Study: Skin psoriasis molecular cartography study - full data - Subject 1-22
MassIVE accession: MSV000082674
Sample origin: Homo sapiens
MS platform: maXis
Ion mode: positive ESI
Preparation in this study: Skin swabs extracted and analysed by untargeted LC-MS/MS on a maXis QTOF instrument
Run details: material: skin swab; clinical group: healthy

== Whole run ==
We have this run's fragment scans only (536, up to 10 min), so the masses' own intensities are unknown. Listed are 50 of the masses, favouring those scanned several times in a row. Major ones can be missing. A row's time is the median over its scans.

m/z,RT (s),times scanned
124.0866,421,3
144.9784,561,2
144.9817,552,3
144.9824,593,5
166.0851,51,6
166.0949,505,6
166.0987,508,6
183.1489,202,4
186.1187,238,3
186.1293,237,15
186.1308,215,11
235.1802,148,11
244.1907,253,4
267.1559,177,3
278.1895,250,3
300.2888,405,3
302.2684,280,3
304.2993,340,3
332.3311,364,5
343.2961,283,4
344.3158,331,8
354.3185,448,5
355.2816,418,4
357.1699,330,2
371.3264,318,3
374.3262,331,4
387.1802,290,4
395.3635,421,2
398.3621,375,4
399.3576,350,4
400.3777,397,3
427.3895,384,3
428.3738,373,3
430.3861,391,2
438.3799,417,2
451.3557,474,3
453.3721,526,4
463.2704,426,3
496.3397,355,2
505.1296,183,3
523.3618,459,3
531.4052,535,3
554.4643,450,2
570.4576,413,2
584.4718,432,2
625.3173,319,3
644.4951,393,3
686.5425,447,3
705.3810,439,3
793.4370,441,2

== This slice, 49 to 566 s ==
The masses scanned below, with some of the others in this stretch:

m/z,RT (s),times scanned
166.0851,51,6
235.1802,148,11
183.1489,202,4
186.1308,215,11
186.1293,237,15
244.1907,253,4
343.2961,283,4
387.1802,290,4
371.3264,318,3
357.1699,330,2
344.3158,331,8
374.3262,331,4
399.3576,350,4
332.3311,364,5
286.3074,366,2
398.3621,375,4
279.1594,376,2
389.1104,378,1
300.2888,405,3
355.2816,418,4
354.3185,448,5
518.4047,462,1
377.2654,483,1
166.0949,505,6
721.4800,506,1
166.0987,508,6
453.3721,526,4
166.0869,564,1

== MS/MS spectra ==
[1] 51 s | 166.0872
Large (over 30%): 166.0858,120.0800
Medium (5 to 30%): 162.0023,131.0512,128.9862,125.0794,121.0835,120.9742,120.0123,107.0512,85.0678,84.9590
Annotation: Ion C9H12NO2+, likely [M+H]+ of C9H11NO2; structure open. (p = 0.97).
Chance of each structure: Cinnamic acid, O=C(O)C=Cc1ccccc1 as [M+NH4]+ (0.14); Phenylalanine, NC(Cc1ccccc1)C(=O)O as [M+H]+ (0.03); something else (0.83)

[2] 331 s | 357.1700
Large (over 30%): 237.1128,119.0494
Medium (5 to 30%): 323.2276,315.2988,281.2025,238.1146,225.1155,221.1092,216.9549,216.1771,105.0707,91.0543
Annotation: Fragment formulas: 237.1128 C13H17O4+, 119.0494 C8H7O+, 105.0707 C8H9+, 91.0543 C7H7+. Ion formula C21H25O5+; adduct and structure open. (p = 0.98).
Chance of each structure for C21H24O5 [M+H]+: 3-(3-benzoyloxypropoxy)propyl 4-methylbenzoate, Cc1ccc(C(=O)OCCCOCCCOC(=O)c2ccccc2)cc1 (0.05); CCOC(C)(CC(=O)OC)c1ccc(OC2COc3ccccc32)cc1 (0.05); something else (0.90)

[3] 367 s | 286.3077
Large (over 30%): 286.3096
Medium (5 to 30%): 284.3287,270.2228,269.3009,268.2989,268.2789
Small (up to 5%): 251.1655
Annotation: Ion formula C18H40NO+; adduct and structure open. This scan alone may not settle the call.

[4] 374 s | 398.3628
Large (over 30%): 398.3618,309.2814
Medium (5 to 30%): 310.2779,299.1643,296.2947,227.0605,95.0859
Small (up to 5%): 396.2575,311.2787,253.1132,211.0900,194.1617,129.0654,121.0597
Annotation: Ion formula C24H48NO3+; adduct and structure open. This scan alone may not settle the call.

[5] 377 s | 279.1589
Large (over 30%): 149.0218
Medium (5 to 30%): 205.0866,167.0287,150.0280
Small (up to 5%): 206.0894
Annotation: [M+H]+ of Dibutyl phthalate (C16H22O4); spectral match. c1(C(=O)OCCCC)ccccc1C(=O)OCCCC Alternative with the same formula: Diisobutyl phthalate (CC(C)COC(=O)c1ccccc1C(=O)OCC(C)C). Class: Benzenoids / Benzene and substituted derivatives.

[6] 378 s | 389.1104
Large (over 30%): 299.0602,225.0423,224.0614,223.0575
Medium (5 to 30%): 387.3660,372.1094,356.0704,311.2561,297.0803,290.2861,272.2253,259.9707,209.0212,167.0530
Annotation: Likely siloxane background ion. (p = 0.93)

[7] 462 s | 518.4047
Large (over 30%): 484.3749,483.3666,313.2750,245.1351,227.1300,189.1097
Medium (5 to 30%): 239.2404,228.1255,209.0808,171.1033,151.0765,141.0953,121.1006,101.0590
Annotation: Assigned ions: 483.3666 C28H51O6+, 313.2750 C19H37O3+, 101.0590 C5H9O2+. Ion formula C28H56NO7+; adduct and structure open. (p = 1.00)

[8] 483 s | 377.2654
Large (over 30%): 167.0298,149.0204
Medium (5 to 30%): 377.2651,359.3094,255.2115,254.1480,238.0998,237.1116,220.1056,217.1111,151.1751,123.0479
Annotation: Ion formula probably C23H37O4+. This scan alone may not settle the call. Much of the strong signal is not assigned to this ion.

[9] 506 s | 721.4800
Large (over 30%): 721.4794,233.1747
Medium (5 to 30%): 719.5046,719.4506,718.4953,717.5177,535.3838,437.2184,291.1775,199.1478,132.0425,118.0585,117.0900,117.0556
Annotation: Ion formula probably C39H70NaO10+. This ion alone may not settle the call.

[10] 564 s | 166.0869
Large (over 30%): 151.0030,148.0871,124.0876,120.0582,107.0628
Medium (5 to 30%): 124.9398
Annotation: Ion formula probably C9H12NO2+.

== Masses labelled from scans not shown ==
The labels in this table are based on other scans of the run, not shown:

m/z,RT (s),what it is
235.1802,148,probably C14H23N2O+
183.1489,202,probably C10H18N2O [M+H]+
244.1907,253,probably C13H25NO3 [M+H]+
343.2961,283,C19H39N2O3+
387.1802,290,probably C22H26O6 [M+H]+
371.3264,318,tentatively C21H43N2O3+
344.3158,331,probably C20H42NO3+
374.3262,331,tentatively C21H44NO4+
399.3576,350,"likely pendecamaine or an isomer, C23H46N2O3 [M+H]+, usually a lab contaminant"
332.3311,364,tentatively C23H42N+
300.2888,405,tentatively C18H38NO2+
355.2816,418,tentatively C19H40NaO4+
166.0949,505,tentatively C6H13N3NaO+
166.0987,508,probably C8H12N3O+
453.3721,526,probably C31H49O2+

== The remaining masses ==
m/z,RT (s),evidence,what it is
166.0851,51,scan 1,probably C9H11NO2 [M+H]+
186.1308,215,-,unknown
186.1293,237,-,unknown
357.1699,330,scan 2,C21H25O5+
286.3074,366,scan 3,probably C18H40NO+
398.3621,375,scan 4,probably C24H48NO3+
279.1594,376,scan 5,"putatively Dibutyl phthalate or an isomer, C16H22O4 [M+H]+, usually a lab contaminant"
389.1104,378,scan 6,probably a siloxane background ion
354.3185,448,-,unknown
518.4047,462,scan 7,C28H56NO7+
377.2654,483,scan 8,tentatively C23H37O4+ (the spectrum may be mixed)
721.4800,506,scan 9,tentatively C39H70NaO10+
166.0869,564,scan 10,tentatively C9H12NO2+